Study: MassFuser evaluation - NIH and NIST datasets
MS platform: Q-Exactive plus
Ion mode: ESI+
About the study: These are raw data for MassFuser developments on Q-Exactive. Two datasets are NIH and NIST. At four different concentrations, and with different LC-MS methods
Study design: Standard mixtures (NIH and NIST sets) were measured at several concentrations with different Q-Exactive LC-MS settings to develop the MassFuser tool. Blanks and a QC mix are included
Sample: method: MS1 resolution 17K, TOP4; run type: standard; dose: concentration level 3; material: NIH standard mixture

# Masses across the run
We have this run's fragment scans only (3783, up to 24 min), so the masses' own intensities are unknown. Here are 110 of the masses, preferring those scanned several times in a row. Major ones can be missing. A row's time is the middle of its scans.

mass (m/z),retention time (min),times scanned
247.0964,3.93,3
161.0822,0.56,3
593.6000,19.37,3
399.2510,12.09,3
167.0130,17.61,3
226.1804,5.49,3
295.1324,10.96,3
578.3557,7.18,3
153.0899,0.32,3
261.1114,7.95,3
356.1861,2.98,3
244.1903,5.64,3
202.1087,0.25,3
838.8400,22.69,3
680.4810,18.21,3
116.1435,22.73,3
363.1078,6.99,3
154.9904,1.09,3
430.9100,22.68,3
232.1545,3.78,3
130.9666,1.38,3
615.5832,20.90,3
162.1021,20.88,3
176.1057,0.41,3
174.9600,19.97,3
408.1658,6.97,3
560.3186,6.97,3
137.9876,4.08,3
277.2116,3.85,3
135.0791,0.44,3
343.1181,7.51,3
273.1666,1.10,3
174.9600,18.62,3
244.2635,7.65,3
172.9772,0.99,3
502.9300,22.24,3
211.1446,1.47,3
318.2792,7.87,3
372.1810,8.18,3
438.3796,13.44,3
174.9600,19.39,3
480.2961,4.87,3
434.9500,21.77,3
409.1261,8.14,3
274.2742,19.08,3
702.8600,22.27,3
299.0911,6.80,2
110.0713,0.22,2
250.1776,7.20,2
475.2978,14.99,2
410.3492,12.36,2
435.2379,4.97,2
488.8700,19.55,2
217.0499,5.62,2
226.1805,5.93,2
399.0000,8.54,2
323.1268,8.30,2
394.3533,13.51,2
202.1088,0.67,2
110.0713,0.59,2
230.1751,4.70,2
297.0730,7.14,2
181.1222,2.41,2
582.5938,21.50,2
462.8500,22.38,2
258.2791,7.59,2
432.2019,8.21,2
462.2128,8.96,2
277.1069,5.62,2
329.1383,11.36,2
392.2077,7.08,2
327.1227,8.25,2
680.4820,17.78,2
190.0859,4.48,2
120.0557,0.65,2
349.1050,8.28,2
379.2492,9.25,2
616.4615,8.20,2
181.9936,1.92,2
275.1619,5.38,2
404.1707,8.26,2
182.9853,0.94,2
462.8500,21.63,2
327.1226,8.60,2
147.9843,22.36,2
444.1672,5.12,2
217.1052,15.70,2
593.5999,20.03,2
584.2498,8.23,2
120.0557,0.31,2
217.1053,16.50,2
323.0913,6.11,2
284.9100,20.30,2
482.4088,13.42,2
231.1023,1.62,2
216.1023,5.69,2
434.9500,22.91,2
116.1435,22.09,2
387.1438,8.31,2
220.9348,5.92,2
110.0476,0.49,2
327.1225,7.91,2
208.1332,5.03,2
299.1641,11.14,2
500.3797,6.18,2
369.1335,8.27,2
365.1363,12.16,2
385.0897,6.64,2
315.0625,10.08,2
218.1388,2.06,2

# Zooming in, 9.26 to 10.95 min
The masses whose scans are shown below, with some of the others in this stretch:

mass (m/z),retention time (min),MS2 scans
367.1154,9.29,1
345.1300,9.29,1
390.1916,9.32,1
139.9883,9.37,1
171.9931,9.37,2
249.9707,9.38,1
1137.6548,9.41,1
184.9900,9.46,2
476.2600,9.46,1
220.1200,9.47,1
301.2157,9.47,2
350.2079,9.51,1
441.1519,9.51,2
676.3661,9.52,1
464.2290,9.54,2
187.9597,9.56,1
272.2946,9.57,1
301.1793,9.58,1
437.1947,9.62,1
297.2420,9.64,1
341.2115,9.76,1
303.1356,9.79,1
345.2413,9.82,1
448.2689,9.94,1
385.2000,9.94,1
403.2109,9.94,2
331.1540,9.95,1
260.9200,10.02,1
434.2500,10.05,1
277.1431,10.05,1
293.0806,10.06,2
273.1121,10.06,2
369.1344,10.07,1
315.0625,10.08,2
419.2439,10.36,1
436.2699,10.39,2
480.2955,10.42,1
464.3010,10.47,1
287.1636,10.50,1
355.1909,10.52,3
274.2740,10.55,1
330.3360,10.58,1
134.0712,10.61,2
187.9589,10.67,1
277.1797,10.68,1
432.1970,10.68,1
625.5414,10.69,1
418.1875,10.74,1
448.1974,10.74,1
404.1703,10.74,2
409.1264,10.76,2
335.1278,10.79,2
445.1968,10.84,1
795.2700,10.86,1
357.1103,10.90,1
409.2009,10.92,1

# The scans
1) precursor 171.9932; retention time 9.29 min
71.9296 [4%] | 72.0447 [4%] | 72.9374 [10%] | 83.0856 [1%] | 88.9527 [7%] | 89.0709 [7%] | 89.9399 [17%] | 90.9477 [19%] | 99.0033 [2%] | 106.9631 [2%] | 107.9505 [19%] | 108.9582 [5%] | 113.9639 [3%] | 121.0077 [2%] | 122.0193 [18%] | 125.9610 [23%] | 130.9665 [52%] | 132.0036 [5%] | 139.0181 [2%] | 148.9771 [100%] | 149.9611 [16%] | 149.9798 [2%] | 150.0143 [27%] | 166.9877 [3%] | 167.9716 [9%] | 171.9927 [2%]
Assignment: Likely inorganic or metal-containing ion. (p = 0.80)

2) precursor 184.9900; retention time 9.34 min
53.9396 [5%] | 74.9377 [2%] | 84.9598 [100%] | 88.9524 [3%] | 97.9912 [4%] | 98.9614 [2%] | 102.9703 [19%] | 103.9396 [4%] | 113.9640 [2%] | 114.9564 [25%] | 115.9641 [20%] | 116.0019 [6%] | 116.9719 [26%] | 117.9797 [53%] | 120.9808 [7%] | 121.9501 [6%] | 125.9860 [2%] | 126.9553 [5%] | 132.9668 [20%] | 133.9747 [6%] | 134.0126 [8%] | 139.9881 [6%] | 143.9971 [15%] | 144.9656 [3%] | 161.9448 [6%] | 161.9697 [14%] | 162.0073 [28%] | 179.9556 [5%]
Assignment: Likely inorganic or metal-containing ion. (p = 0.80)

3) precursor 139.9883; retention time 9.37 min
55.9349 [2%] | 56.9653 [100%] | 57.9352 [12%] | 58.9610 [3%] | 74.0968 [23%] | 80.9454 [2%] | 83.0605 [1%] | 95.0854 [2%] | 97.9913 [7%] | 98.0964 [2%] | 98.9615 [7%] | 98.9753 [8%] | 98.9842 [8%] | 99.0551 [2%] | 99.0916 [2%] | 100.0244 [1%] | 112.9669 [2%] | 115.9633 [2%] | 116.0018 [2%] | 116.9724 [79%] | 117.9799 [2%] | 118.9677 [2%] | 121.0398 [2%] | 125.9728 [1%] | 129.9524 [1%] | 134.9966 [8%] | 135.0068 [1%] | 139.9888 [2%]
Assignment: Likely inorganic or metal-containing ion. (p = 0.80)

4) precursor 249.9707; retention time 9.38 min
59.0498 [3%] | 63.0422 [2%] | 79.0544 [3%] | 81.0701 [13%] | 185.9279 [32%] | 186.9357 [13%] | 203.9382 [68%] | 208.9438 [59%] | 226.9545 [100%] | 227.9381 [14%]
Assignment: Likely inorganic or metal-containing ion. (p = 0.80)

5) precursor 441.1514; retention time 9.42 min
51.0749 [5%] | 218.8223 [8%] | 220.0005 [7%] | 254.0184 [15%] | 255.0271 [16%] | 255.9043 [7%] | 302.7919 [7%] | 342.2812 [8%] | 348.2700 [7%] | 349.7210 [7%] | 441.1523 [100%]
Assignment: Best ion formula, uncertain: C22H26NaO8+.

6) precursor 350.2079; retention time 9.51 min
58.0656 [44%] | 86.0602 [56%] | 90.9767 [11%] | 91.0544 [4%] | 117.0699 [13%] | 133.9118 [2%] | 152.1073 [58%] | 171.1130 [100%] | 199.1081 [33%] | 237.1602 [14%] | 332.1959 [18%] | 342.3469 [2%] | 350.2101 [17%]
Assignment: Ion C18H28N3O4+, likely [M+H]+ of C18H27N3O4; structure open. (p = 1.00). Class: Carboxylic acids and derivatives.
Assigned peaks: 58.0656: C3H8N+ | 86.0602: C4H8NO+ | 117.0699: C9H9+ | 152.1073: C9H14NO+ (C9H14N2O3 lost) | 171.1130: C8H15N2O2+ (C10H13NO2 lost) | 199.1081: C9H15N2O3+ (C9H13NO lost) | 237.1602: C13H21N2O2+ (C5H7NO2 lost) | 332.1959: C18H26N3O3+ (H2O lost) | 350.2101: C18H28N3O4+ (precursor)

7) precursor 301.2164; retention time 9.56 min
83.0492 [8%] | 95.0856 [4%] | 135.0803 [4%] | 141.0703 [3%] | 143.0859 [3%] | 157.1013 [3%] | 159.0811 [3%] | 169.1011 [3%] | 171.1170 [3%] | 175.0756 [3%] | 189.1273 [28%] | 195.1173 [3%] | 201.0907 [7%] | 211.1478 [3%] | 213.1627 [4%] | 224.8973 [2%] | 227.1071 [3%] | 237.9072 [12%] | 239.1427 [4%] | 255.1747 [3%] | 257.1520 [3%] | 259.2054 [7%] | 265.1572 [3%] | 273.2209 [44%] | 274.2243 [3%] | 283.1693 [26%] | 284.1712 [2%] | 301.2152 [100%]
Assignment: Composition C20H29O2+; not identified further. (p = 1.00).
Assigned peaks: 83.0492: C5H7O+ | 95.0856: C7H11+ | 135.0803: C9H11O+ (C11H18O lost) | 141.0703: C11H9+ (C9H20O2 lost) | 143.0859: C11H11+ (C9H18O2 lost) | 157.1013: C12H13+ (C8H16O2 lost) | 159.0811: C11H11O+ (C9H18O lost) | 169.1011: C13H13+ (C7H16O2 lost) | 171.1170: C13H15+ (C7H14O2 lost) | 175.0756: C11H11O2+ (C9H18 lost) | 189.1273: C13H17O+ (C7H12O lost) | 201.0907: C13H13O2+ (C7H16 lost) | 211.1478: C16H19+ (C4H10O2 lost) | 239.1427: C17H19O+ | 255.1747: C18H23O+ (C2H6O lost) | 259.2054: C18H27O+ (C2H2O lost) | 273.2209: C19H29O+ (CO lost) | 301.2152: C20H29O2+ (precursor)

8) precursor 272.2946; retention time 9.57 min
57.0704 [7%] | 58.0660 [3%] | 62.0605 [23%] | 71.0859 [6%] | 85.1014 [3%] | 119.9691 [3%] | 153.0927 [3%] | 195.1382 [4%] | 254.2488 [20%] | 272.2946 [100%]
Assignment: Ion C17H38NO+, likely [M+H]+ of C17H37NO; structure open. (p = 0.91).
Assigned peaks: 57.0704: C4H9+ | 58.0660: C3H8N+ | 62.0605: C2H8NO+ | 71.0859: C5H11+ | 85.1014: C6H13+ (C11H25NO lost) | 272.2946: C17H38NO+ (precursor)
Possible structures for C17H37NO [M+H]+ (probability): CCCCCCCCCCCCCC(C)NCCO (in silico), p=0.17 | 2-pentadecoxyethanamine, CCCCCCCCCCCCCCCOCCN, p=0.04 | not listed, p=0.79

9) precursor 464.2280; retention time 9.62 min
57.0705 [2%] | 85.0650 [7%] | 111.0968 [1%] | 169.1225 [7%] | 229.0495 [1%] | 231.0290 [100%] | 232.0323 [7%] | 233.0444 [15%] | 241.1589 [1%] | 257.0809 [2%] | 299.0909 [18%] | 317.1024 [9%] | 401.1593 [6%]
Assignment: Ion C24H34NO8+, likely [M+NH4]+ of C24H30O8; structure open. (p = 0.99). Class: Coumarins and derivatives.
Assigned peaks: 85.0650: C5H9O+ | 169.1225: C10H17O2+ | 231.0290: C12H7O5+ | 233.0444: C12H9O5+ | 317.1024: C17H17O6+ (C7H17NO2 lost) | 401.1593: C22H25O7+
Possible structures for C24H30O8 [M+NH4]+ (probability): CCOC(C)(C)C(COc1c2occc2c(OC)c2ccc(=O)oc12)OC(=O)CC(C)C (in silico), p=0.22 | not listed, p=0.78

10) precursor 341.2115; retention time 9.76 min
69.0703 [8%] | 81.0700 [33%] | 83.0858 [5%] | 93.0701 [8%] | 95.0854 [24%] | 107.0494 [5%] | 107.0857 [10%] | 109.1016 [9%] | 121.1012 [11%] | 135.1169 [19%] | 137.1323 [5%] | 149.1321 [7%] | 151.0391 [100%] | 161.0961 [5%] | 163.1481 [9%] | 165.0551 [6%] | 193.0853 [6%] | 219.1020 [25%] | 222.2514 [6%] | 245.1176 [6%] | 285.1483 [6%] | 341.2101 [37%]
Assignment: Composition C22H29O3+; not identified further. (p = 1.00).
Assigned peaks: 69.0703: C5H9+ | 81.0700: C6H9+ | 83.0858: C6H11+ | 93.0701: C7H9+ | 95.0854: C7H11+ | 107.0494: C7H7O+ | 107.0857: C8H11+ | 109.1016: C8H13+ | 121.1012: C9H13+ | 135.1169: C10H15+ | 137.1323: C10H17+ | 149.1321: C11H17+ (C11H12O3 lost) | 151.0391: C8H7O3+ (C14H22 lost) | 161.0961: C11H13O+ (C11H16O2 lost) | 163.1481: C12H19+ (C10H10O3 lost) | 165.0551: C9H9O3+ (C13H20 lost) | 193.0853: C11H13O3+ (C11H16 lost) | 219.1020: C13H15O3+ (C9H14 lost) | 245.1176: C15H17O3+ (C7H12 lost) | 285.1483: C18H21O3+ (C4H8 lost) | 341.2101: C22H29O3+ (precursor)

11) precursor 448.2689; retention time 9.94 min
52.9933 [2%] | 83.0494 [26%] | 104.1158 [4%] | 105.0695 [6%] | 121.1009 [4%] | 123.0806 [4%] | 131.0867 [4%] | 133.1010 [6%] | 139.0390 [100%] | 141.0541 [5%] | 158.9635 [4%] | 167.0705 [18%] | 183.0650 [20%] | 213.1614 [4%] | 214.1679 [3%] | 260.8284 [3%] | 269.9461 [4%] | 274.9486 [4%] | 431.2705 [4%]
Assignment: Ion C25H38NO6+, likely [M+NH4]+ of C25H34O6; structure open. (p = 0.95).
Assigned peaks: 83.0494: C5H7O+ | 105.0695: C8H9+ | 121.1009: C9H13+ | 123.0806: C8H11O+ | 133.1010: C10H13+ | 139.0390: C7H7O3+ | 141.0541: C7H9O3+ | 167.0705: C9H11O3+ | 183.0650: C9H11O4+

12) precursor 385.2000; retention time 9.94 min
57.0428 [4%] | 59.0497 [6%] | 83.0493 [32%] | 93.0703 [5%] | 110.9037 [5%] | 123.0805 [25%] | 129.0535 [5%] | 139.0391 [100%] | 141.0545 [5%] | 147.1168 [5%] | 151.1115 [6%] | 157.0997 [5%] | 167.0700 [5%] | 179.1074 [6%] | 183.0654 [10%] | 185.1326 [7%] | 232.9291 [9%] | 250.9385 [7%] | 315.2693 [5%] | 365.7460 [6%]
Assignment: Composition C23H29O5+; not identified further. (p = 1.00).
Assigned peaks: 59.0497: C3H7O+ | 83.0493: C5H7O+ | 93.0703: C7H9+ | 123.0805: C8H11O+ | 139.0391: C7H7O3+ | 141.0545: C7H9O3+ | 147.1168: C11H15+ | 151.1115: C10H15O+ | 167.0700: C9H11O3+ | 179.1074: C11H15O2+ | 183.0654: C9H11O4+ | 185.1326: C14H17+
Possible structures (probability): COc1cc(=O)oc(C2(C)OC2C(C)=CC(C)=CC2(C)OC(C)C3(C)OC23)c1C as [M+H-H2O]+, p=0.15 | COc1cc(=O)oc(C(C)=CC(C)(O)C(O)C(C)=CC2(C)OC(C)C3(C)OC23)c1C as [M+H-2H2O]+, p=0.11 | Norpenicyrone, COc1cc(=O)oc(C(C)(O)C=C(C)C(O)C(C)=CC2(C)OC(C)C3(C)OC23)c1C as [M+H-2H2O]+, p=0.10 | COc1cc(=O)oc(C(C)(O)C(O)C(C)=CC(C)=CC2(C)OC(C)C3(C)OC23)c1C as [M+H-2H2O]+, p=0.04 | not listed, p=0.60

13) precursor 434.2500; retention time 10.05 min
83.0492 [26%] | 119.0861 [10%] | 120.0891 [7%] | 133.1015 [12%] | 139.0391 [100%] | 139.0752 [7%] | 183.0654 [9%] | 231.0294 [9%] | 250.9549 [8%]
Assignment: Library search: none. No formula scored well.

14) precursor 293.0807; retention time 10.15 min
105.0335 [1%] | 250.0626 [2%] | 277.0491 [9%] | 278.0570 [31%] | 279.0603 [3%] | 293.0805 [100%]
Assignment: Level 2: karanjin | C18H12O4 | [M+H]+ | COc1c(-c2ccccc2)oc2c(ccc3occc32)c1=O.
Assigned peaks: 105.0335: C7H5O+ (C11H8O3 lost) | 277.0491: C17H9O4+ (CH4 lost) | 278.0570: C17H10O4+• | 293.0805: C18H13O4+ (precursor)

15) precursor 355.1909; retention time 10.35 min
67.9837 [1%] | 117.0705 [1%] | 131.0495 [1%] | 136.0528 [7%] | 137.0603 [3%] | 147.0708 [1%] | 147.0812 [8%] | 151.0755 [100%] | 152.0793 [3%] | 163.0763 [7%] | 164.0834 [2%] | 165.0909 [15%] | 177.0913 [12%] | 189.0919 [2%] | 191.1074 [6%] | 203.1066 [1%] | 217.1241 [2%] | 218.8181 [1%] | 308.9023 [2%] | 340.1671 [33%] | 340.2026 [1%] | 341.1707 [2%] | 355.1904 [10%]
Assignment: Composition C22H27O4+; not identified further. (p = 0.99).
Assigned peaks: 147.0812: C10H11O+ | 151.0755: C9H11O2+ | 163.0763: C10H11O2+ (C12H16O2 lost) | 165.0909: C10H13O2+ (C12H14O2 lost) | 177.0913: C11H13O2+ (C11H14O2 lost) | 191.1074: C12H15O2+ (C10H12O2 lost) | 340.1671: C21H24O4+• | 355.1904: C22H27O4+ (precursor)

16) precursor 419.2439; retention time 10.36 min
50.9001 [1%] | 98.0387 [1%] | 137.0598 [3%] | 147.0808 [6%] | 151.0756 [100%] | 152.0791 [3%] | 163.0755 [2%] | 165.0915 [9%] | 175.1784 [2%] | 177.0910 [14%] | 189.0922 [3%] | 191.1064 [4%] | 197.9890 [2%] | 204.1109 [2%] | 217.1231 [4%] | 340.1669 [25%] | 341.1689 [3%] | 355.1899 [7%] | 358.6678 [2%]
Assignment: [M+H]+ of 4-[(2R,3R)-3-[(3,4-dimethoxyphenyl)methyl]-4-methoxy-2-(methoxymethyl)butyl]-1,2-dimethoxybenzene (C24H34O6); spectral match. COCC(Cc1ccc(OC)c(OC)c1)C(COC)Cc1ccc(OC)c(OC)c1. Compound class: Dibenzylbutane lignans.
Assigned peaks: 137.0598: C8H9O2+ (*c1ccc(OC)c(OC)c1) | 147.0808: C10H11O+ | 151.0756: C9H11O2+ (*Cc1ccc(OC)c(OC)c1) | 163.0755: C10H11O2+ | 165.0915: C10H13O2+ | 177.0910: C11H13O2+ | 189.0922: C12H13O2+ | 191.1064: C12H15O2+ | 217.1231: C14H17O2+ | 340.1669: C21H24O4+• | 355.1899: C22H27O4+

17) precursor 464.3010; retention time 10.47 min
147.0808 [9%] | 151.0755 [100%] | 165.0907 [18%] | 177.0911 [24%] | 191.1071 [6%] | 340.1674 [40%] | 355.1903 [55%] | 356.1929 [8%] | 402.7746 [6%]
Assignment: Ion C26H42NO6+, likely [M+NH4]+ of C26H38O6; structure open. (p = 0.99).
Assigned peaks: 147.0808: C10H11O+ | 151.0755: C9H11O2+ | 165.0907: C10H13O2+ | 177.0911: C11H13O2+ | 191.1071: C12H15O2+

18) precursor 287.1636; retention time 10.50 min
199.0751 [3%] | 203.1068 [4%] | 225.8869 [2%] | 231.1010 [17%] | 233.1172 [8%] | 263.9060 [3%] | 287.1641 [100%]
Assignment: Best ion formula, uncertain: C18H23O3+. (p = 0.72).
Assigned peaks: 199.0751: C13H11O2+ (C5H12O lost) | 203.1068: C13H15O2+ (C5H8O lost) | 231.1010: C14H15O3+ (C4H8 lost) | 233.1172: C14H17O3+ (C4H6 lost) | 287.1641: C18H23O3+ (precursor)
Possible structures for C18H22O3 [M+H]+ (probability): CCCc1cc(=O)oc2c(C)c3c(cc12)CCC(C)(C)O3, p=0.11 | not listed, p=0.89

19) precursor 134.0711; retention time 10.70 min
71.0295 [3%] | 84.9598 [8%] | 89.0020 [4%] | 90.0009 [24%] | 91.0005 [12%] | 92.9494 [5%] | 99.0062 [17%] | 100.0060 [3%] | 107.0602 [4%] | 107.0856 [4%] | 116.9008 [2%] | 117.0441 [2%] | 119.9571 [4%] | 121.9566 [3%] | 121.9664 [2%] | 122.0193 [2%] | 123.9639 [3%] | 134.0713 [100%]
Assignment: Best ion formula, uncertain: C7H8N3+. The call may need more than this one scan.

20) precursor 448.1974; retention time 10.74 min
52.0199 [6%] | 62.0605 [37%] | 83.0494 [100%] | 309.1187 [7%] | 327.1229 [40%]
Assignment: Composition C23H30NO8+; not identified further. (p = 0.98). Class: Coumarins and derivatives.
Assigned peaks: 83.0494: C5H7O+ | 327.1229: C19H19O5+ (C4H11NO3 lost)

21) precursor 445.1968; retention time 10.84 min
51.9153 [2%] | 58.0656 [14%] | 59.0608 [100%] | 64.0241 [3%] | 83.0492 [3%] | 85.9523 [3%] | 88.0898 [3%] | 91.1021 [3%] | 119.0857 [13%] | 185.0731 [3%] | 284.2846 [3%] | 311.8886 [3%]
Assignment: Composition C23H29N2O7+; not identified further. This ion alone may not settle the call. (p = 0.96).
Assigned peaks: 58.0656: C3H8N+ | 59.0608: C2H7N2+ | 119.0857: C9H11+

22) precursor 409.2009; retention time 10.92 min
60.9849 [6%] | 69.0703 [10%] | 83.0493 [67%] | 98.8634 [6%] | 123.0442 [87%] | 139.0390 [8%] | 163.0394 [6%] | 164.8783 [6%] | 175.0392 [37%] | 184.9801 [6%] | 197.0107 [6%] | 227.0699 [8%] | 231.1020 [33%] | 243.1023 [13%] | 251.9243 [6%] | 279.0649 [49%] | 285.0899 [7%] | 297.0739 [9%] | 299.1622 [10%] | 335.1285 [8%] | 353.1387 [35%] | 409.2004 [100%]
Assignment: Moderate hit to 3-(2,4-dihydroxyphenyl)-7-hydroxy-6,8-bis(3-methylbut-2-enyl)-2,3-dihydrochromen-4-one, CC(C)=CCc1cc2c(c(CC=C(C)C)c1O)OCC(c1ccc(O)cc1O)C2=O; C25H28O5 as [M+H]+. The formula is firmer than the structure.
Assigned peaks: 69.0703: C5H9+ | 123.0442: C7H7O2+ | 139.0390: C7H7O3+ | 163.0394: C9H7O3+ | 175.0392: C10H7O3+ | 231.1020: C14H15O3+ (C11H14O2 lost) | 243.1023: C15H15O3+ (C10H14O2 lost) | 279.0649: C17H11O4+ (C8H18O lost) | 335.1285: C21H19O4+ (C4H10O lost) | 353.1387: C21H21O5+ (C4H8 lost) | 409.2004: C25H29O5+ (precursor)

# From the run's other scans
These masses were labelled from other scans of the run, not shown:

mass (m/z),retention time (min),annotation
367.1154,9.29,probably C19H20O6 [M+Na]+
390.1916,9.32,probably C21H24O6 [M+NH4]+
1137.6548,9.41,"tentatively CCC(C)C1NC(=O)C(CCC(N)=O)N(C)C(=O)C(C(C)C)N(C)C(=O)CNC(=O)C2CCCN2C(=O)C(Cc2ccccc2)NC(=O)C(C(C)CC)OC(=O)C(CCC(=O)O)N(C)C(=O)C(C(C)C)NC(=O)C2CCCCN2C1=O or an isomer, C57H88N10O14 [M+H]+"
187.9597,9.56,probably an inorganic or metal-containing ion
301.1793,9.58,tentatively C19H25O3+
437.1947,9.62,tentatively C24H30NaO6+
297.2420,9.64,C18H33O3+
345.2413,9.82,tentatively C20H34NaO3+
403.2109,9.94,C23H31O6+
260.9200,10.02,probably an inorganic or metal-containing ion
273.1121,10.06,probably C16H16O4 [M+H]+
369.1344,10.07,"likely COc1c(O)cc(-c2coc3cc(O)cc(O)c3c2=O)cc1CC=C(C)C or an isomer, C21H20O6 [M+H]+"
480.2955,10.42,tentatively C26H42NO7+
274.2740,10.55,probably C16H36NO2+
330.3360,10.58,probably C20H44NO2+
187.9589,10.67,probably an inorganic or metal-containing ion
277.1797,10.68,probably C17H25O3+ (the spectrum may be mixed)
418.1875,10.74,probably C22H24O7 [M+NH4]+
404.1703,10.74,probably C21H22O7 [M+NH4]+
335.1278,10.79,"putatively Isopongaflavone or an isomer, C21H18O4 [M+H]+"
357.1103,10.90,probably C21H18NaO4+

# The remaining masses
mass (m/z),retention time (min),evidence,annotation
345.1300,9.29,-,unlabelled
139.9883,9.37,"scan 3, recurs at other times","probably an inorganic or metal-containing ion (perhaps background, or a peak's tail)"
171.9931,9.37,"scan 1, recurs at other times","probably an inorganic or metal-containing ion (perhaps background, or a peak's tail)"
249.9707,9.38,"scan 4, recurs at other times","probably an inorganic or metal-containing ion (perhaps background, or a peak's tail)"
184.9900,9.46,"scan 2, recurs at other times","probably an inorganic or metal-containing ion (perhaps background, or a peak's tail)"
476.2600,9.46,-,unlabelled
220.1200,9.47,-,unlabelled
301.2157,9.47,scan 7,C20H29O2+
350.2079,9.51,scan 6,probably C18H27N3O4 [M+H]+
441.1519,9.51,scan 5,tentatively C22H26NaO8+
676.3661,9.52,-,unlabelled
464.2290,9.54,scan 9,probably C24H30O8 [M+NH4]+
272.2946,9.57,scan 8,probably C17H37NO [M+H]+
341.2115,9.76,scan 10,C22H29O3+
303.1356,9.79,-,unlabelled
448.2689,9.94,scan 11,probably C25H34O6 [M+NH4]+
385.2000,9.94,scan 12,C23H29O5+
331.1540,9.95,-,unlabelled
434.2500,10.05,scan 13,unlabelled
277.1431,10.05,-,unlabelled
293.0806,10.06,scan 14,"putatively karanjin, C18H12O4 [M+H]+"
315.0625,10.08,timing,probably [M+Na]+ of the molecule that gives 293.0806 (putatively karanjin)
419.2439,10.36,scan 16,"putatively 4-[(2R,3R)-3-[(3,4-dimethoxyphenyl)methyl]-4-methoxy-2-(methoxymethyl)butyl]-1,2-dimethoxybenzene, C24H34O6 [M+H]+"
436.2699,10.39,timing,probably [M+NH4]+ of the molecule that gives 419.2439 (C24H34O6)
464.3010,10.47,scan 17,probably C26H38O6 [M+NH4]+
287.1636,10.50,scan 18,tentatively C18H23O3+
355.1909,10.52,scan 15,C22H27O4+
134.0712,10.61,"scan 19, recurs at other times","tentatively C7H8N3+ (perhaps background, or a peak's tail)"
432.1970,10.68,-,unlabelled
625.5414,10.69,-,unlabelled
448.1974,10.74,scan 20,C23H30NO8+
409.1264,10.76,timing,probably [M+Na]+ of the molecule that gives 404.1703 (C21H22O7)
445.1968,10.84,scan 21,probably C23H29N2O7+
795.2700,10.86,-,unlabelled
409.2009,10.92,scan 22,"tentatively 3-(2,4-dihydroxyphenyl)-7-hydroxy-6,8-bis(3-methylbut-2-enyl)-2,3-dihydrochromen-4-one or an isomer, C25H28O5 [M+H]+"

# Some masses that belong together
- At 10.06 min, 2 masses probably come from one molecule, putatively karanjin (C18H12O4): 293.0806 [M+H]+ and 315.0625 [M+Na]+.
- At 10.36 min, 2 masses probably come from one molecule, putatively 4-[(2R,3R)-3-[(3,4-dimethoxyphenyl)methyl]-4-methoxy-2-(methoxymethyl)butyl]-1,2-dimethoxybenzene (C24H34O6): 419.2439 [M+H]+ and 436.2699 [M+NH4]+.
- At 10.74 min, 2 masses probably come from one molecule, C21H22O7: 404.1703 [M+NH4]+ and 409.1264 [M+Na]+.